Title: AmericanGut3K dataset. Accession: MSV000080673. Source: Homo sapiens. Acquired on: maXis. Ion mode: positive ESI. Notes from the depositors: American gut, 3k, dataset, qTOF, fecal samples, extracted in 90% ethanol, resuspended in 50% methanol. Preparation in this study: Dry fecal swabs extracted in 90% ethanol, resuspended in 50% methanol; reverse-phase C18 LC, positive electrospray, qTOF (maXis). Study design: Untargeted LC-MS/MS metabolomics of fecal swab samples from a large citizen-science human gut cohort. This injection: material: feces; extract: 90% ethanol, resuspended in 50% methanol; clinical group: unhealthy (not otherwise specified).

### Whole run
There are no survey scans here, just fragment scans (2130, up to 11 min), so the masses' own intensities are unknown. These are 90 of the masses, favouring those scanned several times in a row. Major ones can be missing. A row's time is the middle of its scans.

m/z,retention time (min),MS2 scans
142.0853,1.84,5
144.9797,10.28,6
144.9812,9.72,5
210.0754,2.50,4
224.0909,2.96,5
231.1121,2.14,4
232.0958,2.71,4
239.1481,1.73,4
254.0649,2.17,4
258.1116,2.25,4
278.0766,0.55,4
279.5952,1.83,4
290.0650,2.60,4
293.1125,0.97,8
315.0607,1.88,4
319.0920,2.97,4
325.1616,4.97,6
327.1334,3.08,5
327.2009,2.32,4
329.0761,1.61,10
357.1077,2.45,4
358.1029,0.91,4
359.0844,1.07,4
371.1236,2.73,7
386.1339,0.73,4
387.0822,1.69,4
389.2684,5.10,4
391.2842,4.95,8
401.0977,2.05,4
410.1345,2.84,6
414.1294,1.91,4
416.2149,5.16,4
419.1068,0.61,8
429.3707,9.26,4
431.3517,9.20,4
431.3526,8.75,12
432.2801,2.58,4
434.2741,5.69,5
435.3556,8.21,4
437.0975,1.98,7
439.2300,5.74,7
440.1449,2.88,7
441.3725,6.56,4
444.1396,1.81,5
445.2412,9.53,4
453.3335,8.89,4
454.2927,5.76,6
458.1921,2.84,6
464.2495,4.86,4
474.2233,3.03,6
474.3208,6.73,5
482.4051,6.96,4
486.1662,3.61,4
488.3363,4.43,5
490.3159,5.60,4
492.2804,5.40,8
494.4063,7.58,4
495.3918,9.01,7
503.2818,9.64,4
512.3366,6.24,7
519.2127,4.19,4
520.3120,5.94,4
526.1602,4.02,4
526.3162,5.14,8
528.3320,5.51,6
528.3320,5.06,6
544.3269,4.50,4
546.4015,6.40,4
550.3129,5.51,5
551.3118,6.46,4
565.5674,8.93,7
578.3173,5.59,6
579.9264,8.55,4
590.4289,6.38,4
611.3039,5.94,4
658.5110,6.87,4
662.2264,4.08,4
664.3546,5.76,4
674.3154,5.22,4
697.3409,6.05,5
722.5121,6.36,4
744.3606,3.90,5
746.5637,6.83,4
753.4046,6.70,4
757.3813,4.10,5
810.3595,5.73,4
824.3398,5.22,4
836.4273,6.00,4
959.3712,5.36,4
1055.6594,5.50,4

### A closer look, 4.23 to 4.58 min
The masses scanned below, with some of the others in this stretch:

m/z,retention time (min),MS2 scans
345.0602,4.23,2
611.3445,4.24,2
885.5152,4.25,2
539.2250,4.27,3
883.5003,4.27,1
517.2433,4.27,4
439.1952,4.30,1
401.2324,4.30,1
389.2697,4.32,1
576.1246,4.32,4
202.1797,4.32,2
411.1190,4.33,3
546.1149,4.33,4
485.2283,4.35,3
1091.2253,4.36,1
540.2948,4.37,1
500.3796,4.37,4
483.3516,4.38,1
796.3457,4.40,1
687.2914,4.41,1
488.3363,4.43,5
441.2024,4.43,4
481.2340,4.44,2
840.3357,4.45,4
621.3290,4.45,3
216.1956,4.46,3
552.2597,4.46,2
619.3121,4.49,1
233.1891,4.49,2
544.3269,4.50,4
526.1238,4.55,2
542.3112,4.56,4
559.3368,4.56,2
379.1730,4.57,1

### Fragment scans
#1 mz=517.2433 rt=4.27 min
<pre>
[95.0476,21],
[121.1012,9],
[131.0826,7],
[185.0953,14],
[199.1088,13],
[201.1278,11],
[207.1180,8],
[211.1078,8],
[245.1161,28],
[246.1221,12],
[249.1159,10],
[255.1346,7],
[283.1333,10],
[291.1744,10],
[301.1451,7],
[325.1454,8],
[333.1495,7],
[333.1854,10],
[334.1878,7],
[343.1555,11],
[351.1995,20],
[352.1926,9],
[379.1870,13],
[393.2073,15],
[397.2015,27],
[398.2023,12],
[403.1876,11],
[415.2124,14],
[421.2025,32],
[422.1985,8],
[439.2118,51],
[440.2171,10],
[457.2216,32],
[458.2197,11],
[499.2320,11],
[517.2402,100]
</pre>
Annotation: C28H37O9+; most likely C28H36O9 as [M+H]+. No structure assigned.
Peaks: m/z 121.1012 C9H13+; m/z 185.0953 C13H13O+; m/z 201.1278 C14H17O+; m/z 245.1161 C15H17O3+; m/z 283.1333 C18H19O3+; m/z 291.1744 C21H23O+; m/z 333.1854 C23H25O2+; m/z 343.1555 C20H23O5+; m/z 351.1995 C16H31O8+; m/z 393.2073 C25H29O4+; m/z 397.2015 C24H29O5+; m/z 403.1876 C26H27O4+; m/z 415.2124 C24H31O6+; m/z 421.2025 C26H29O5+; m/z 439.2118 C26H31O6+ loss of C2H6O3; m/z 457.2216 C26H33O7+ loss of C2H4O2; m/z 499.2320 C28H35O8+ loss of H2O; m/z 517.2402 C28H37O9+ (precursor)

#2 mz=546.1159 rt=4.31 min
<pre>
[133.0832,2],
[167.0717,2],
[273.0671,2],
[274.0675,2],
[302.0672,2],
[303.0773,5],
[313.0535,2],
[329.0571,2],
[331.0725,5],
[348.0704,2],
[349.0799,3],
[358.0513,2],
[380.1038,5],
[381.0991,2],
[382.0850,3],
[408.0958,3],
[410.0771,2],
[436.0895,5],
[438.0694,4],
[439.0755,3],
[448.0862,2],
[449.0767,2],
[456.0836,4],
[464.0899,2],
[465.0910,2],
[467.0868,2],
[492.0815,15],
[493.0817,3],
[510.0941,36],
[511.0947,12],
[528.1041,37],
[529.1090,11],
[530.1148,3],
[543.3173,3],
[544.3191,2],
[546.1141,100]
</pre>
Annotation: Composition C27H20N3O10+; not identified further.
Peaks: m/z 303.0773 C18H11N2O3+; m/z 348.0704 C16H14NO8+; m/z 349.0799 C19H13N2O5+; m/z 408.0958 C24H14N3O4+; m/z 410.0771 C23H12N3O5+; m/z 439.0755 C21H15N2O9+; m/z 456.0836 C24H14N3O7+ loss of C3H6O3; m/z 465.0910 C23H17N2O9+ loss of C4H3NO; m/z 467.0868 C26H15N2O7+ loss of CH5NO3; m/z 492.0815 C27H14N3O7+ loss of 3 H2O; m/z 510.0941 C27H16N3O8+ loss of 2 H2O; m/z 528.1041 C27H18N3O9+ loss of H2O; m/z 546.1141 C27H20N3O10+ (precursor)

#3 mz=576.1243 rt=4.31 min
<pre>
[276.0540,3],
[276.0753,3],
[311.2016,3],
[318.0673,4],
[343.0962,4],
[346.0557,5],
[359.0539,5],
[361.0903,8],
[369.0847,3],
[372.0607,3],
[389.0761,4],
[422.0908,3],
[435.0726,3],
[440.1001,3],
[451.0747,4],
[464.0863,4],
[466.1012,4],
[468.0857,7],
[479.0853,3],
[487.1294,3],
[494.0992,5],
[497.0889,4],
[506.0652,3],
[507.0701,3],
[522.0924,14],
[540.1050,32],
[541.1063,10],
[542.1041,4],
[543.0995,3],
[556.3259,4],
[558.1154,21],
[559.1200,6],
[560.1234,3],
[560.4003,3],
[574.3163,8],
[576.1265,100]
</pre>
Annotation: Neutral losses: H2O to 558.1154, 3 H2O to 522.0924.

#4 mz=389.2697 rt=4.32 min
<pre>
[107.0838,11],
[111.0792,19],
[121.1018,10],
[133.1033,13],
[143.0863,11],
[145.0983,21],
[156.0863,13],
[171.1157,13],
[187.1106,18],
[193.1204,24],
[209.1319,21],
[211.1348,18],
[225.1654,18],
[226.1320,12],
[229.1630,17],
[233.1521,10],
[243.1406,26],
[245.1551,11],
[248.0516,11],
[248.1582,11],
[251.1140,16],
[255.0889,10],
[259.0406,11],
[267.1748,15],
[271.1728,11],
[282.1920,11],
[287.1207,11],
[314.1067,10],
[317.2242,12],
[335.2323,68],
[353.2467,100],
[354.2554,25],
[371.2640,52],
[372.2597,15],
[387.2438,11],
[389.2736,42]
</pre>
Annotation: Composition C24H37O4+; not identified further.

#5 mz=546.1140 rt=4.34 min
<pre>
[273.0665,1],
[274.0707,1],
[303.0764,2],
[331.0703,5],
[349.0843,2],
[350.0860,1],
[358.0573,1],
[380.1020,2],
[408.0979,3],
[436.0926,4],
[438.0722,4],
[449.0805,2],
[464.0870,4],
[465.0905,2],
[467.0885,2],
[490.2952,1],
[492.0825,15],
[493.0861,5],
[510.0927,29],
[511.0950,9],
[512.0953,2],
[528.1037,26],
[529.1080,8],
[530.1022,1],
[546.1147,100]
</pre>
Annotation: C27H20N3O10+; most likely C27H19N3O10 as [M+H]+. No structure assigned.
Peaks: m/z 273.0665 C17H9N2O2+; m/z 274.0707 C14H12NO5+; m/z 303.0764 C18H11N2O3+; m/z 331.0703 C19H11N2O4+; m/z 349.0843 C24H13O3+; m/z 380.1020 C23H14N3O3+; m/z 408.0979 C24H14N3O4+; m/z 436.0926 C25H14N3O5+; m/z 464.0870 C26H14N3O6+; m/z 467.0885 C26H15N2O7+ loss of CH5NO3; m/z 492.0825 C27H14N3O7+ loss of 3 H2O; m/z 510.0927 C27H16N3O8+ loss of 2 H2O; m/z 528.1037 C27H18N3O9+ loss of H2O; m/z 546.1147 C27H20N3O10+ (precursor)
Candidates for C27H19N3O10 [M+H]+, with the chance of each: O=C(O)c1cc(N=C2C=C(Nc3ccc(O)c(C(=O)O)c3)C(=Nc3ccc(O)c(C(=O)O)c3)C=C2O)ccc1O (0.16); not listed (0.84)

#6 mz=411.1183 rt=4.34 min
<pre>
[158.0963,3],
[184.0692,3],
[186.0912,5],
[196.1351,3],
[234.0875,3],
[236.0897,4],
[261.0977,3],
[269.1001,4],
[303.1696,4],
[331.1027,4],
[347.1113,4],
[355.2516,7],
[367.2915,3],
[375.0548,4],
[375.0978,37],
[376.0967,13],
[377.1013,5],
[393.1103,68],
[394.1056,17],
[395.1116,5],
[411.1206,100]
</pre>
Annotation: Tentative composition C21H19N2O7+. This scan alone may not settle the call.

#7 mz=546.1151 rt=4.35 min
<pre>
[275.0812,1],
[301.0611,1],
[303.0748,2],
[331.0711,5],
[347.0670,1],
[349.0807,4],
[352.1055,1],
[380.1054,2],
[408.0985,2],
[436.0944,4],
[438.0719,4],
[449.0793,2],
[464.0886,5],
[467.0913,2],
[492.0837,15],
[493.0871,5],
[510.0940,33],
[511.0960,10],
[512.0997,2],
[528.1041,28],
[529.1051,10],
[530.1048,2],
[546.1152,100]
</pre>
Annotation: Composition C27H20N3O10+; not identified further.
Peaks: m/z 275.0812 C17H11N2O2+; m/z 303.0748 C18H11N2O3+; m/z 331.0711 C19H11N2O4+; m/z 347.0670 C19H11N2O5+; m/z 349.0807 C19H13N2O5+; m/z 352.1055 C22H14N3O2+; m/z 436.0944 C25H14N3O5+; m/z 464.0886 C26H14N3O6+; m/z 492.0837 C27H14N3O7+ loss of 3 H2O; m/z 510.0940 C27H16N3O8+ loss of 2 H2O; m/z 528.1041 C27H18N3O9+ loss of H2O; m/z 546.1152 C27H20N3O10+ (precursor)

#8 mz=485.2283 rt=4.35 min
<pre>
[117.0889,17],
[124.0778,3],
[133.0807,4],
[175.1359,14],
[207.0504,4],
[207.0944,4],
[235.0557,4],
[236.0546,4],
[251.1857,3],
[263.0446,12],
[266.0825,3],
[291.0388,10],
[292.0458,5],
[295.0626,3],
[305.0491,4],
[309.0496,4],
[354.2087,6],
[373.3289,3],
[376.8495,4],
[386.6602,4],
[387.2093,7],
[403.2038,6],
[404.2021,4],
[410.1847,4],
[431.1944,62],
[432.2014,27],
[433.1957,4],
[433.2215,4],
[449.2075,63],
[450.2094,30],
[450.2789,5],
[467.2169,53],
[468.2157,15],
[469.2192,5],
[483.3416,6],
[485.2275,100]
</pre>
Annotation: Neutral losses: H2O to 467.2169, 2 H2O to 449.2075, 3 H2O to 431.1944.

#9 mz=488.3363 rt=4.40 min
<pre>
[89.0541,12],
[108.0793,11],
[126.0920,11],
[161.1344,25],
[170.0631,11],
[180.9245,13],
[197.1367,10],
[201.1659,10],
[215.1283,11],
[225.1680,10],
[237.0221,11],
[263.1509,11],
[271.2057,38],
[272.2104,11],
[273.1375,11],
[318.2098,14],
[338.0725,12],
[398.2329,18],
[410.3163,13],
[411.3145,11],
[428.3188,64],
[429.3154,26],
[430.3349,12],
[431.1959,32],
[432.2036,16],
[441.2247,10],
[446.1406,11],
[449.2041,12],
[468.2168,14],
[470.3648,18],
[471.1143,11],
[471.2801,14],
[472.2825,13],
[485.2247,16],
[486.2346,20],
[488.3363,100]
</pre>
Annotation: Tentative composition C29H46NO5+. Some main peaks are unassigned, so the spectrum may be mixed.

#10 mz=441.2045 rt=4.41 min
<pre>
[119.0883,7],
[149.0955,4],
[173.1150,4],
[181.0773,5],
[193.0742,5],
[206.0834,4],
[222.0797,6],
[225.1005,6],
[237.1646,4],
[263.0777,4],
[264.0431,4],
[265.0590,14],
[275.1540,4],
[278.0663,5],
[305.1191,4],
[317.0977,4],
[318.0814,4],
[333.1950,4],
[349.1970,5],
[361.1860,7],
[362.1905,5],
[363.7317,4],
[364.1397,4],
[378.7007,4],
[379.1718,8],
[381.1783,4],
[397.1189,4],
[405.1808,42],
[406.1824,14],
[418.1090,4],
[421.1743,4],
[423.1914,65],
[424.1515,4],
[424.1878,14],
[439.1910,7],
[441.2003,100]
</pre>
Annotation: Tentative composition C24H29N2O6+. This scan alone may not settle the call.
Peaks: m/z 149.0955 C10H13O+; m/z 225.1005 C14H13N2O+; m/z 237.1646 C18H21+; m/z 265.0590 C15H9N2O3+; m/z 275.1540 C19H19N2+; m/z 278.0663 C13H12NO6+; m/z 333.1950 C22H25N2O+; m/z 381.1783 C22H25N2O4+ loss of C2H4O2; m/z 405.1808 C24H25N2O4+ loss of 2 H2O; m/z 423.1914 C24H27N2O5+ loss of H2O; m/z 441.2003 C24H29N2O6+ (precursor)

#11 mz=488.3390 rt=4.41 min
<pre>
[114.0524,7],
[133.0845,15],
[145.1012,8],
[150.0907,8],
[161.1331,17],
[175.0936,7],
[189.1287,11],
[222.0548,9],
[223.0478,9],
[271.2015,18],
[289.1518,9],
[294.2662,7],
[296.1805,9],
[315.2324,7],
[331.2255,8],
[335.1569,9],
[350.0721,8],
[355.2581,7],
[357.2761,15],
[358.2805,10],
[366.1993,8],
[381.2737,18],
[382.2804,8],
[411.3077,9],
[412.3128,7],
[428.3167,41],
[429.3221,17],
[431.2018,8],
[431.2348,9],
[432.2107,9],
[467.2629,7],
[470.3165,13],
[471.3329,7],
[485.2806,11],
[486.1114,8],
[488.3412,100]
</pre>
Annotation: Neutral losses: C2H4O2 to 428.3167. Small ions: 161.1331 C12H17+, 145.1012 C11H13+.

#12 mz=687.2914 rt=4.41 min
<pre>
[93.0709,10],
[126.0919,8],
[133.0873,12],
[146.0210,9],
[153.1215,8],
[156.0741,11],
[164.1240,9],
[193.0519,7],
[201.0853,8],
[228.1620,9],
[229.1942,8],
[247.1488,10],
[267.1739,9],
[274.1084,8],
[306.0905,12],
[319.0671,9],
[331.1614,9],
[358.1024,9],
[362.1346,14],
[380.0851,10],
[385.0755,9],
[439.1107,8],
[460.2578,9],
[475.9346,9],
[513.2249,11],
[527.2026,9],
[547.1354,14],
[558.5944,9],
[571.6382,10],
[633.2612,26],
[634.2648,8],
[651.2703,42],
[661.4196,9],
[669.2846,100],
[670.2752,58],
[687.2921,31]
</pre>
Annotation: Neutral losses: 2 H2O to 651.2703, 3 H2O to 633.2612. Small ions: 126.0919 C7H12NO+.

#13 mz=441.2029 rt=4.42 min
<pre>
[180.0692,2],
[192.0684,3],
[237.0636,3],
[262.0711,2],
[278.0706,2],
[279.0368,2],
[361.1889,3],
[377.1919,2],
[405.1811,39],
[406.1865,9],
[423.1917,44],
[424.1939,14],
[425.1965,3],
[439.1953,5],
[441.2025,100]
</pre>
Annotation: C24H29N2O6+; most likely C24H28N2O6 as [M+H]+. No structure assigned.
Peaks: m/z 262.0711 C13H12NO5+; m/z 361.1889 C23H25N2O2+ loss of CH4O4; m/z 405.1811 C24H25N2O4+ loss of 2 H2O; m/z 423.1917 C24H27N2O5+ loss of H2O; m/z 441.2025 C24H29N2O6+ (precursor)

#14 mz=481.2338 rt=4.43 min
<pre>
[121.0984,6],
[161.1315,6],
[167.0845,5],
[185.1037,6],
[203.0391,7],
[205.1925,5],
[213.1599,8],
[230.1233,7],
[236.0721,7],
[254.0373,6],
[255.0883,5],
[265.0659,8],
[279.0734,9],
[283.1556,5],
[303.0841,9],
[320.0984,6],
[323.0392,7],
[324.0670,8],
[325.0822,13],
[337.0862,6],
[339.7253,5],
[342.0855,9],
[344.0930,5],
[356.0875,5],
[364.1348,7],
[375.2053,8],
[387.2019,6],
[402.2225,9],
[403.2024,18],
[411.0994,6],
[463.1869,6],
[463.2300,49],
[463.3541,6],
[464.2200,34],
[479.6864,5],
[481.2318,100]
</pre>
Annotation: Small ions: 161.1315 C12H17+.

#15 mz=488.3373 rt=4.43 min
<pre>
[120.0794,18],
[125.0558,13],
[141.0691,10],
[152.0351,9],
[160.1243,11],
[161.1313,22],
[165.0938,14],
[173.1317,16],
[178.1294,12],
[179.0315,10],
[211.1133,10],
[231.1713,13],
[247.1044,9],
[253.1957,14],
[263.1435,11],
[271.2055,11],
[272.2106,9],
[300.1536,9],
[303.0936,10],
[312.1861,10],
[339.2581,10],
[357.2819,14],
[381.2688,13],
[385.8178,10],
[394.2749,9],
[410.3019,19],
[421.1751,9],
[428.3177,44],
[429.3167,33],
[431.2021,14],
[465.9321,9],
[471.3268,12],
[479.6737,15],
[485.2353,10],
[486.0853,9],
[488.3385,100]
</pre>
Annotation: Tentative composition C29H46NO5+.

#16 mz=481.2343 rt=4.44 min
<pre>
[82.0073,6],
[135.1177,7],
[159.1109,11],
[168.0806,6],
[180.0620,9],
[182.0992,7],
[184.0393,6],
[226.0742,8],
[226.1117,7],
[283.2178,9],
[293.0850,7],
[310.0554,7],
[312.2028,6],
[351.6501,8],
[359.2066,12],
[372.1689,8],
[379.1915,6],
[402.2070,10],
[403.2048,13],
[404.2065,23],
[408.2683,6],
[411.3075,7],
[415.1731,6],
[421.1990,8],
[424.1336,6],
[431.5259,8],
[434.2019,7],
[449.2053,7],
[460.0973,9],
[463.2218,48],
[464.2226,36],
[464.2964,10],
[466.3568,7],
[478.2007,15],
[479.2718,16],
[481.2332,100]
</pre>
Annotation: Neutral losses: H2O to 463.2218, CH4O to 449.2053.

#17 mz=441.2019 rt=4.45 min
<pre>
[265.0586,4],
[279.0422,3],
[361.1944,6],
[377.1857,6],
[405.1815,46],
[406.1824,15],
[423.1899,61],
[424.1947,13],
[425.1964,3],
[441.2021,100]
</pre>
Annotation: C24H29N2O6+; most likely C24H28N2O6 as [M+H]+. No structure assigned.
Peaks: m/z 265.0586 C15H9N2O3+; m/z 377.1857 C23H25N2O3+ loss of CH2O2 + H2O; m/z 405.1815 C24H25N2O4+ loss of 2 H2O; m/z 423.1899 C24H27N2O5+ loss of H2O; m/z 441.2021 C24H29N2O6+ (precursor)

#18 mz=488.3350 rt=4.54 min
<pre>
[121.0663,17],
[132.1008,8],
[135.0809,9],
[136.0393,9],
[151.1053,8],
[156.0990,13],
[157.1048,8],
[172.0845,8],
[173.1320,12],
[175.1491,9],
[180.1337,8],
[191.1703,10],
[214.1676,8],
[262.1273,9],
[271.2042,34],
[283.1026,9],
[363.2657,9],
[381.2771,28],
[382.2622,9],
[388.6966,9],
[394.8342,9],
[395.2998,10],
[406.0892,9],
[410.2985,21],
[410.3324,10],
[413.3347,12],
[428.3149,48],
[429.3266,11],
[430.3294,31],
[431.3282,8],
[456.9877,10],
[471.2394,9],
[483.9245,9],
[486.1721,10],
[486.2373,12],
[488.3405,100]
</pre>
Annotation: Neutral losses: C2H4O2 to 428.3149. Small ions: 173.1320 C13H17+, 135.0809 C9H11O+.

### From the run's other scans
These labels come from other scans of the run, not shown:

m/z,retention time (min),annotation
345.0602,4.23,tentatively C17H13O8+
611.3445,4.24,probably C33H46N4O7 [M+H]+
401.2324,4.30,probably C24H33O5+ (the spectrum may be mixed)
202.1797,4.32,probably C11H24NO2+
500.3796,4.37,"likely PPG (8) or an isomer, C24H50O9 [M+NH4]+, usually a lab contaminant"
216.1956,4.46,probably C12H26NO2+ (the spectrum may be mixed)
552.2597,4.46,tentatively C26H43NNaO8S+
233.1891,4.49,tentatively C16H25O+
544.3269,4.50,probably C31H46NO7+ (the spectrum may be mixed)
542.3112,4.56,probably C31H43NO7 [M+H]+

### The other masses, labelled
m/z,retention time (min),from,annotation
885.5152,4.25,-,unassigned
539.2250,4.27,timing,probably [M+Na]+ of the molecule that gives 517.2433 (C28H36O9)
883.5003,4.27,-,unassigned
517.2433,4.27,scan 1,probably C28H36O9 [M+H]+
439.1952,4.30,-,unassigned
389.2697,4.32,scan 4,probably C24H37O4+
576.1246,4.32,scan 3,unassigned
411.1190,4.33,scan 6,tentatively C21H19N2O7+
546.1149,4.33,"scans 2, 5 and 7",probably C27H19N3O10 [M+H]+
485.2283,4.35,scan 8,unassigned
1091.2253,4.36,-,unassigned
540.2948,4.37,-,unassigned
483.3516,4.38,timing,"probably [M+H]+ of the molecule that gives 500.3796 (likely PPG (8) or an isomer), usually a lab contaminant"
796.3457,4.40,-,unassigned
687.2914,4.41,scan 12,unassigned
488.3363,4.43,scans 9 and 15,tentatively C29H46NO5+ (the spectrum may be mixed)
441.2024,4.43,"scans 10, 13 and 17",probably C24H28N2O6 [M+H]+
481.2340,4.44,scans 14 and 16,unassigned
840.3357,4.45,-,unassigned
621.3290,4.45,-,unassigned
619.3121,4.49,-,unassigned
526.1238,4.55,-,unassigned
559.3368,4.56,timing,probably [M+NH4]+ of the molecule that gives 542.3112 (C31H43NO7)
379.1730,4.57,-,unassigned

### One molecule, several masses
- At 4.27 min, 2 masses probably come from one molecule, C28H36O9: 517.2433 [M+H]+ and 539.2250 [M+Na]+.
- At 4.37 min, 2 masses probably come from one molecule, likely PPG (8) or an isomer (C24H50O9), usually a lab contaminant: 500.3796 [M+NH4]+ and 483.3516 [M+H]+.
- At 4.56 min, 2 masses probably come from one molecule, C31H43NO7: 542.3112 [M+H]+ and 559.3368 [M+NH4]+.